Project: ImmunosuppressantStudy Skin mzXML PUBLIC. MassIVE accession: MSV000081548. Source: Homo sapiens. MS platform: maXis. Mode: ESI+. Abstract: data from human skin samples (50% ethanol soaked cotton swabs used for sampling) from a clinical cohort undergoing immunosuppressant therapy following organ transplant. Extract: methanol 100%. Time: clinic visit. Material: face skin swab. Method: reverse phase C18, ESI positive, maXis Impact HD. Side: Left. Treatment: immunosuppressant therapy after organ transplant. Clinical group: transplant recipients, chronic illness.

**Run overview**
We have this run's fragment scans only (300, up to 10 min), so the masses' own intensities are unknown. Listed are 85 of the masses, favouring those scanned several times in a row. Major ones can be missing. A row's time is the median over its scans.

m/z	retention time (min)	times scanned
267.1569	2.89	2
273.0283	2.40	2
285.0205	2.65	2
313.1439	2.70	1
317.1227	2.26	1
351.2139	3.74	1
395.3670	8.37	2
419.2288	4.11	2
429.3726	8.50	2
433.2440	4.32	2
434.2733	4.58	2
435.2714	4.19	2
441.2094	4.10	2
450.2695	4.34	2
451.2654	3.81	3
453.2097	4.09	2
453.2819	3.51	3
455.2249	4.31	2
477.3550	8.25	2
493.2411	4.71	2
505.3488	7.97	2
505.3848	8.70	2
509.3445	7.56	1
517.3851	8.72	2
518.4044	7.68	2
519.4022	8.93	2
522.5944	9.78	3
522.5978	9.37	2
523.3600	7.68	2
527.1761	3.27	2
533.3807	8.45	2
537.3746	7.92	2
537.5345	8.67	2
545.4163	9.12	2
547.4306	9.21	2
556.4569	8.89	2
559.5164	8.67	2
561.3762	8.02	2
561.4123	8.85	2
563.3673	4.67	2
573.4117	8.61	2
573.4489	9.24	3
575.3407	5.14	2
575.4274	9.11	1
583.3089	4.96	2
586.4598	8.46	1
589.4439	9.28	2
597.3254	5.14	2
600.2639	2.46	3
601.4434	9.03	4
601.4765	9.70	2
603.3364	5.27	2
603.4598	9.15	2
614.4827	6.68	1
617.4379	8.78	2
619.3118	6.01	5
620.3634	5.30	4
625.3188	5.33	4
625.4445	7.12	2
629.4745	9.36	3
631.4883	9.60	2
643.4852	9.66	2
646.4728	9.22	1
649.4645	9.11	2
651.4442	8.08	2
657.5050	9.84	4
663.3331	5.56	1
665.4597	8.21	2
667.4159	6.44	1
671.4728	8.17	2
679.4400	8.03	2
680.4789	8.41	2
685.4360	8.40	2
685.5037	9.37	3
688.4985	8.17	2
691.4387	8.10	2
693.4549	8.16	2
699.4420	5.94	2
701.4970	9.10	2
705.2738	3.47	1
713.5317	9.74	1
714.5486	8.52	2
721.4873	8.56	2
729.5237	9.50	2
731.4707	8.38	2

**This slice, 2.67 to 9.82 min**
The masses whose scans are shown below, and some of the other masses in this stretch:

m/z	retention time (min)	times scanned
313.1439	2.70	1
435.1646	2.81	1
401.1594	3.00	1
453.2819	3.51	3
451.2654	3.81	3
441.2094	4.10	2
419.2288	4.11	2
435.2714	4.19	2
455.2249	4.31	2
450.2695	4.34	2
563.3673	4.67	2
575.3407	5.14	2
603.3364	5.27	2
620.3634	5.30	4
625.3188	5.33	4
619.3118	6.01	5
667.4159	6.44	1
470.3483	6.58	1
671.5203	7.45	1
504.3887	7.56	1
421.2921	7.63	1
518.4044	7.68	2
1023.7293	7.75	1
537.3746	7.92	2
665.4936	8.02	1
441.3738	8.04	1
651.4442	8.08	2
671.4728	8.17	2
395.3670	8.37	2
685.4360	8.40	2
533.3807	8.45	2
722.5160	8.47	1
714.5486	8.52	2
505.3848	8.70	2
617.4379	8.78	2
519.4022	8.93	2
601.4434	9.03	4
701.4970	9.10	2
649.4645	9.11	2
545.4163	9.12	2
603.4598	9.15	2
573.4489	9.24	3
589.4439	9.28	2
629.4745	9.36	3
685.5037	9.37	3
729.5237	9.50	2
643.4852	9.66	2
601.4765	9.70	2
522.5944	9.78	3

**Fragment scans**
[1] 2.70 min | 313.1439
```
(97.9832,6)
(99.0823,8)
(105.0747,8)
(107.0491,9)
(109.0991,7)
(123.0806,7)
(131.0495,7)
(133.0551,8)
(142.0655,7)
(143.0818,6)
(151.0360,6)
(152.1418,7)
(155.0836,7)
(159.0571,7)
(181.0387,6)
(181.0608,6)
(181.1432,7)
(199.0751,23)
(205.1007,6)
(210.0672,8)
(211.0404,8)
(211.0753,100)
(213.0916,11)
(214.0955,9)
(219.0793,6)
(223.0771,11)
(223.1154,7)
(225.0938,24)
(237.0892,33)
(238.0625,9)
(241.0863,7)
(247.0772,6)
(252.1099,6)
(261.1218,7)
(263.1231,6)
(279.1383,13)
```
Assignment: Ion C19H21O4+, likely [M+H]+ of C19H20O4; structure open. Confidence 0.82.
Assigned peaks: 241.0863 C15H13O3+ (C4H8O lost) | 219.0793 C16H11O+ | 213.0916 C14H13O2+ (C5H8O2 lost) | 211.0753 C14H11O2+ (C5H10O2 lost) | 211.0404 C13H7O3+ (C6H14O lost) | 205.1007 C16H13+ (C3H8O4 lost) | 199.0751 C13H11O2+ (C6H10O2 lost) | 131.0495 C9H7O+ (C10H14O3 lost) | 123.0806 C8H11O+ (C11H10O3 lost) | 107.0491 C7H7O+

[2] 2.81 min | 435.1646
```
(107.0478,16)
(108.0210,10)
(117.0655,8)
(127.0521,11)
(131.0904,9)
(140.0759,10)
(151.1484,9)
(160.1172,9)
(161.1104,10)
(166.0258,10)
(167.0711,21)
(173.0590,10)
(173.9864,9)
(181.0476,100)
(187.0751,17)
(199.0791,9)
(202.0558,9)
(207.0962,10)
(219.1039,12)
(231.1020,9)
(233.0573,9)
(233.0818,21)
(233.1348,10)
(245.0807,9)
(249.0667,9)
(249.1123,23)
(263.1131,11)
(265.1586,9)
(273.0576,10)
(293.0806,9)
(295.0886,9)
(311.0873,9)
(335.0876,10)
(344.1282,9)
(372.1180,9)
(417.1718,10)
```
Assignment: Ion formula probably C22H27O9+. This scan alone may not settle the call. Much of the strong signal is not assigned to this ion.

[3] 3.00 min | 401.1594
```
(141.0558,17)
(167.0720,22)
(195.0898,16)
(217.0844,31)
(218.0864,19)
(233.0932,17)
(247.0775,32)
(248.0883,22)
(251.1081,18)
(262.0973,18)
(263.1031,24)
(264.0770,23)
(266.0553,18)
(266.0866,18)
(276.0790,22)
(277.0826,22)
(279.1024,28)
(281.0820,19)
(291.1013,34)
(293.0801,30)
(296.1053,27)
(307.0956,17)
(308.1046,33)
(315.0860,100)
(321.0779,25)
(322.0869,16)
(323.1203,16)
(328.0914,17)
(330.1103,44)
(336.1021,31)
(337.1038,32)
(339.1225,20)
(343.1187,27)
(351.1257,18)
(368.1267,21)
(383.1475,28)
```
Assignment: Ion C22H25O7+, likely [M+H]+ of C22H24O7; structure open.

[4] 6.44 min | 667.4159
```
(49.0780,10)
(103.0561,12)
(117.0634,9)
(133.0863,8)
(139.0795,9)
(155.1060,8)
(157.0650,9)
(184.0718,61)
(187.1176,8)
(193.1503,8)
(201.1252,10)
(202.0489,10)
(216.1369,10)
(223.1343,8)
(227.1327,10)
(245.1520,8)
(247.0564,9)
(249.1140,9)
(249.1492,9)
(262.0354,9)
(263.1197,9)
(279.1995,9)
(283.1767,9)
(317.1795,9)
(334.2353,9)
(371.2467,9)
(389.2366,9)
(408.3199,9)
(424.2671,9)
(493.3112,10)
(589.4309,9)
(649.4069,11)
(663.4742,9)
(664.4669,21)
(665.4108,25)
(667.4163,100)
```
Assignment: Losses from the precursor: H2O to 649.4069. Small ions: 133.0863 C6H13O3+.

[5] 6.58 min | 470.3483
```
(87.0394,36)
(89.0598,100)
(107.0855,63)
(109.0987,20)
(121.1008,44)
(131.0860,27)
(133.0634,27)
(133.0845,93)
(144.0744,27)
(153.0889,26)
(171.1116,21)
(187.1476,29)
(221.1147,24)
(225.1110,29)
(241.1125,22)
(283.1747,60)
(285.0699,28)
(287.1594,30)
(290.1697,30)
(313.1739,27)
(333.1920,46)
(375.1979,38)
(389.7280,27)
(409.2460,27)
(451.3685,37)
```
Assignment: Ion formula probably C26H48NO6+. Much of the strong signal is not assigned to this ion.

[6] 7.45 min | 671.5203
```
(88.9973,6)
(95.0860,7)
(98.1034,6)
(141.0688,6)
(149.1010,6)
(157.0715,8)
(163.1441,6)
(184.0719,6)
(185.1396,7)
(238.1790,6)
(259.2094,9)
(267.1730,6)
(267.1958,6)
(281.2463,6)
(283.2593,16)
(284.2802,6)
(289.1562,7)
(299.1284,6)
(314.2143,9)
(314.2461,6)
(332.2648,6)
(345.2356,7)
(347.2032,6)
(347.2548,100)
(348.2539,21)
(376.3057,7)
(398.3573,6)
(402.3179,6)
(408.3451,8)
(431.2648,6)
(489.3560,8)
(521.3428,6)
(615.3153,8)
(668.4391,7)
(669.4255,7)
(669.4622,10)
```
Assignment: Small ions: 163.1441 C7H19N2O2+, 95.0860 C7H11+.

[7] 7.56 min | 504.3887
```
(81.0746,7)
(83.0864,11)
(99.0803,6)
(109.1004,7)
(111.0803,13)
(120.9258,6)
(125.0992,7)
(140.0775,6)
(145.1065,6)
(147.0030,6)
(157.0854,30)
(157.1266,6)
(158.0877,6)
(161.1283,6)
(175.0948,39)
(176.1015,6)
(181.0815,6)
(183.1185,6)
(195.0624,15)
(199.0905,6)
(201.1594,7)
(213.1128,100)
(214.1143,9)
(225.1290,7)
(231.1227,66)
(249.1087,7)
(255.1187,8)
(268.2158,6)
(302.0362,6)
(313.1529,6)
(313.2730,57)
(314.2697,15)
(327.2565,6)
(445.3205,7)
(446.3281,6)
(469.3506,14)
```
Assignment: Ion formula probably C27H54NO7+. Confidence 0.56.
Assigned peaks: 469.3506 C27H49O6+ (H2O + NH3 lost) | 314.2697 C18H36NO3+ (C9H18O4 lost) | 313.2730 C19H37O3+ (C8H17NO4 lost) | 231.1227 C11H19O5+ | 213.1128 C11H17O4+ | 157.0854 C8H13O3+ | 111.0803 C7H11O+ | 109.1004 C8H13+ | 99.0803 C6H11O+ | 83.0864 C6H11+

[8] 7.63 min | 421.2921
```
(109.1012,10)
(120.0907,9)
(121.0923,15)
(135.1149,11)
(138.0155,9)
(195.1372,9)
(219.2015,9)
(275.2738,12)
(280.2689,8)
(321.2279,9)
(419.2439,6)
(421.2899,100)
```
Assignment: Ion formula probably C23H42NaO5+.

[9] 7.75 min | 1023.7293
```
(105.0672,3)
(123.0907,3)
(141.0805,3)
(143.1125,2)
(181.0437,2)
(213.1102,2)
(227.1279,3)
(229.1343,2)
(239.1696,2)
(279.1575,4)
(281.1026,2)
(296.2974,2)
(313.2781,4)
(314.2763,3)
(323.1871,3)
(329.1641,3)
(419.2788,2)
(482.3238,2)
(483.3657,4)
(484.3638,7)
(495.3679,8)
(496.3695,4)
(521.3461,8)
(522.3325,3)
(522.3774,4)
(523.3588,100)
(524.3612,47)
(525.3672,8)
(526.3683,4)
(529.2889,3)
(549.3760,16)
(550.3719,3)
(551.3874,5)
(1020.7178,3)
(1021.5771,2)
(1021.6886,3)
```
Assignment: Ion formula probably C56H104NaO14+. This scan alone may not settle the call. Much of the strong signal is not assigned to this ion.

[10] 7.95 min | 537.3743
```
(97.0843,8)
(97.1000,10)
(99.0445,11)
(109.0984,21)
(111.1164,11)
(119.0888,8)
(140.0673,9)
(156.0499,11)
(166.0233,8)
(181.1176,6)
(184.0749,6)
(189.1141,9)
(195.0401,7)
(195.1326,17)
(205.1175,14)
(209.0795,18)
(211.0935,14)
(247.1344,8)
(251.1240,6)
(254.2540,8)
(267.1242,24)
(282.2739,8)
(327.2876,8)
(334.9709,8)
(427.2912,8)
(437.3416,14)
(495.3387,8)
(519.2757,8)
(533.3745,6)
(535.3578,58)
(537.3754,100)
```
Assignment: Small ions: 111.1164 C8H15+, 99.0445 C5H7O2+.

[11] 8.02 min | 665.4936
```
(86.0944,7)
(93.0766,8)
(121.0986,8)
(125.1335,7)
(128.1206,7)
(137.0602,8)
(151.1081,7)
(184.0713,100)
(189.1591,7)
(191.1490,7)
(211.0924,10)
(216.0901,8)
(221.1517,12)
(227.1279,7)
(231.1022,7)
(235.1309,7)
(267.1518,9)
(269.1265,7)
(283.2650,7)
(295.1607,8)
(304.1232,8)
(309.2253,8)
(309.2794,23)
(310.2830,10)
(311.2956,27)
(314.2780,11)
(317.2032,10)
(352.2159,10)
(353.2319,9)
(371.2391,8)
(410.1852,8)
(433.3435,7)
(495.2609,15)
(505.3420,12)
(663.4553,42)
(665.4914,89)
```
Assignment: Small ions: 125.1335 C9H17+.

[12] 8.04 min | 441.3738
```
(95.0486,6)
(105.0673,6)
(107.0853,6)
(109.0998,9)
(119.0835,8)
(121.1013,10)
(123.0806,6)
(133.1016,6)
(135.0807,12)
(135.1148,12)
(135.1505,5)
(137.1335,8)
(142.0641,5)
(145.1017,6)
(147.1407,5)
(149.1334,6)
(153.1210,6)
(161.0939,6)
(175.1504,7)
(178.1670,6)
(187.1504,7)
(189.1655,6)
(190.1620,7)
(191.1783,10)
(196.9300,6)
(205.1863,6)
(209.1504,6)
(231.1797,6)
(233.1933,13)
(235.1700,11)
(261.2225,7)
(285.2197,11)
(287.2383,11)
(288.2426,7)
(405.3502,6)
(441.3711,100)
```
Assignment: Ion formula probably C30H49O2+.

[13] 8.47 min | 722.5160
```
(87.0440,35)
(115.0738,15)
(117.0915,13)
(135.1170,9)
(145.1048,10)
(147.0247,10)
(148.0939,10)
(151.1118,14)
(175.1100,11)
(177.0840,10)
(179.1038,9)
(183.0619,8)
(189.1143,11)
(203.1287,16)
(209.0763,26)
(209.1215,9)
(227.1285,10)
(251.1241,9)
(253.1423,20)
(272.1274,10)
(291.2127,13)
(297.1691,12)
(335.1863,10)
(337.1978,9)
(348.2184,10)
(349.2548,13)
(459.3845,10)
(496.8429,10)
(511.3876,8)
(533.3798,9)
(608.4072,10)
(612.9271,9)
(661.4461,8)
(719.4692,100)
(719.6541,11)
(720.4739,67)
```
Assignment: Small ions: 135.1170 C10H15+, 117.0915 C6H13O2+, 87.0440 C4H7O2+.

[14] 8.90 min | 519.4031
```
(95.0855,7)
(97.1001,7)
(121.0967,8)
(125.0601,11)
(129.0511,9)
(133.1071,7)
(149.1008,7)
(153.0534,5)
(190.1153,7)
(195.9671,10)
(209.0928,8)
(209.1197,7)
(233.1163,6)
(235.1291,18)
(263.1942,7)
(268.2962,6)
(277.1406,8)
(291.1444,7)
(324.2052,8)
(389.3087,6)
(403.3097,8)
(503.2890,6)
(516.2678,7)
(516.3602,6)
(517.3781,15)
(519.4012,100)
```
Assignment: Ion formula probably C30H56NaO5+. This scan alone may not settle the call.

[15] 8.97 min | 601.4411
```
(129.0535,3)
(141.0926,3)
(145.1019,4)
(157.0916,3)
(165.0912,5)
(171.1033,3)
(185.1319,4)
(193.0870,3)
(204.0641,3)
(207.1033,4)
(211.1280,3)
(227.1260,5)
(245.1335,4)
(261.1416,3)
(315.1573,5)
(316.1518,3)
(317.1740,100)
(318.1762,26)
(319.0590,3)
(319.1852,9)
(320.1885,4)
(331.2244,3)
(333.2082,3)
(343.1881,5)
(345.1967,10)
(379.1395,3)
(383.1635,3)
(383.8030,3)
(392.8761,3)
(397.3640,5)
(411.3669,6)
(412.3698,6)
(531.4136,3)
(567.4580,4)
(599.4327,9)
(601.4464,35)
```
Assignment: Ion formula probably C35H62NaO6+. Another ion of the same compound would help confirm this. Confidence 0.51.
Assigned peaks: 601.4464 C35H62NaO6+ (precursor) | 343.1881 C19H28NaO4+ | 245.1335 C19H17+ | 227.1260 C10H20NaO4+ | 185.1319 C14H17+ | 165.0912 C10H13O2+

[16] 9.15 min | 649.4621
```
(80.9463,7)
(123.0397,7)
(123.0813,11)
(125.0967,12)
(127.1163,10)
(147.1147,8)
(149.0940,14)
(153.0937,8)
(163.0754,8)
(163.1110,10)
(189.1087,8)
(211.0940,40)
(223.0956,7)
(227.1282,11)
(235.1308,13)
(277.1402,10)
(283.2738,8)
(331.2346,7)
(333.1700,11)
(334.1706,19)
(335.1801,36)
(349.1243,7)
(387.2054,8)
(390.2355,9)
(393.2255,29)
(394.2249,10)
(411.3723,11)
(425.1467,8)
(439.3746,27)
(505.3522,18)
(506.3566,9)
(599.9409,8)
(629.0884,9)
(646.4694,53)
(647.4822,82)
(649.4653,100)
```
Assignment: Small ions: 125.0967 C8H13O+, 123.0813 C8H11O+.

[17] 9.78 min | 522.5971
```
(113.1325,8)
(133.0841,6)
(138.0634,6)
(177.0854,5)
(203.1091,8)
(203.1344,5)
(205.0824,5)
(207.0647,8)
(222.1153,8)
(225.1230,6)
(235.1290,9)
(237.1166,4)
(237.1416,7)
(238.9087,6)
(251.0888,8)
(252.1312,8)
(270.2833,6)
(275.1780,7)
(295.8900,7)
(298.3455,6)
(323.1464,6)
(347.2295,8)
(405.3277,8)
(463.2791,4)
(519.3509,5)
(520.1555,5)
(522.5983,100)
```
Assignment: Ion formula probably C36H76N+.

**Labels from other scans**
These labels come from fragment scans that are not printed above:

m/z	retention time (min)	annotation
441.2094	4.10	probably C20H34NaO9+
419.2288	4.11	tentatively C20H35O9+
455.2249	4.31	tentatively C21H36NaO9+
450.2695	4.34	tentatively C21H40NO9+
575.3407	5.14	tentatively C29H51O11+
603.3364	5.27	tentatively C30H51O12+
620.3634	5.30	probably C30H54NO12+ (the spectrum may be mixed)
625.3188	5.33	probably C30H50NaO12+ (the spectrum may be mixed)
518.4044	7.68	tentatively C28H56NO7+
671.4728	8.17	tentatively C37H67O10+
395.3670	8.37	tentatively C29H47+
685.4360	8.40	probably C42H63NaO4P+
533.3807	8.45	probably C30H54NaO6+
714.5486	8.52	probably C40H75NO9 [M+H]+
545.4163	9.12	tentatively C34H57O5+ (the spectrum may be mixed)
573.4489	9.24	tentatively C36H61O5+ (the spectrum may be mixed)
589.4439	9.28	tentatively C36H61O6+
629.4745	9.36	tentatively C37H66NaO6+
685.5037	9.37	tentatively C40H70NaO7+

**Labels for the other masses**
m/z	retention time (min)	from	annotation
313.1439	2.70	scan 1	probably C19H20O4 [M+H]+
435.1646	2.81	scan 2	tentatively C22H27O9+ (the spectrum may be mixed)
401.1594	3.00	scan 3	probably C22H24O7 [M+H]+
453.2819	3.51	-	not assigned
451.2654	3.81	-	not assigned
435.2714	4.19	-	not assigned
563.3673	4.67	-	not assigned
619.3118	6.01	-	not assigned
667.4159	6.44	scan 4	not assigned
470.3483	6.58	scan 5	tentatively C26H48NO6+ (the spectrum may be mixed)
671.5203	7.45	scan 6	not assigned
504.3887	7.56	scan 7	tentatively C27H54NO7+
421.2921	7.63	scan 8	tentatively C23H42NaO5+
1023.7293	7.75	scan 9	tentatively C56H104NaO14+ (the spectrum may be mixed)
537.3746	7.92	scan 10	not assigned
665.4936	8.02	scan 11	not assigned
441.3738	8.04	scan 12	tentatively C30H49O2+
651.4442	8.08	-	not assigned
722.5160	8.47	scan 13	not assigned
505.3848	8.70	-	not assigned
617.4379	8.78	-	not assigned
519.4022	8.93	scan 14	tentatively C30H56NaO5+
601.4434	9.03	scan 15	tentatively C35H62NaO6+
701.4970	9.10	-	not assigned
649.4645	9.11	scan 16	not assigned
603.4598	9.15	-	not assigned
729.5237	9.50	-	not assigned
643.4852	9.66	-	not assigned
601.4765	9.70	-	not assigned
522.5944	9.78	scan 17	tentatively C36H76N+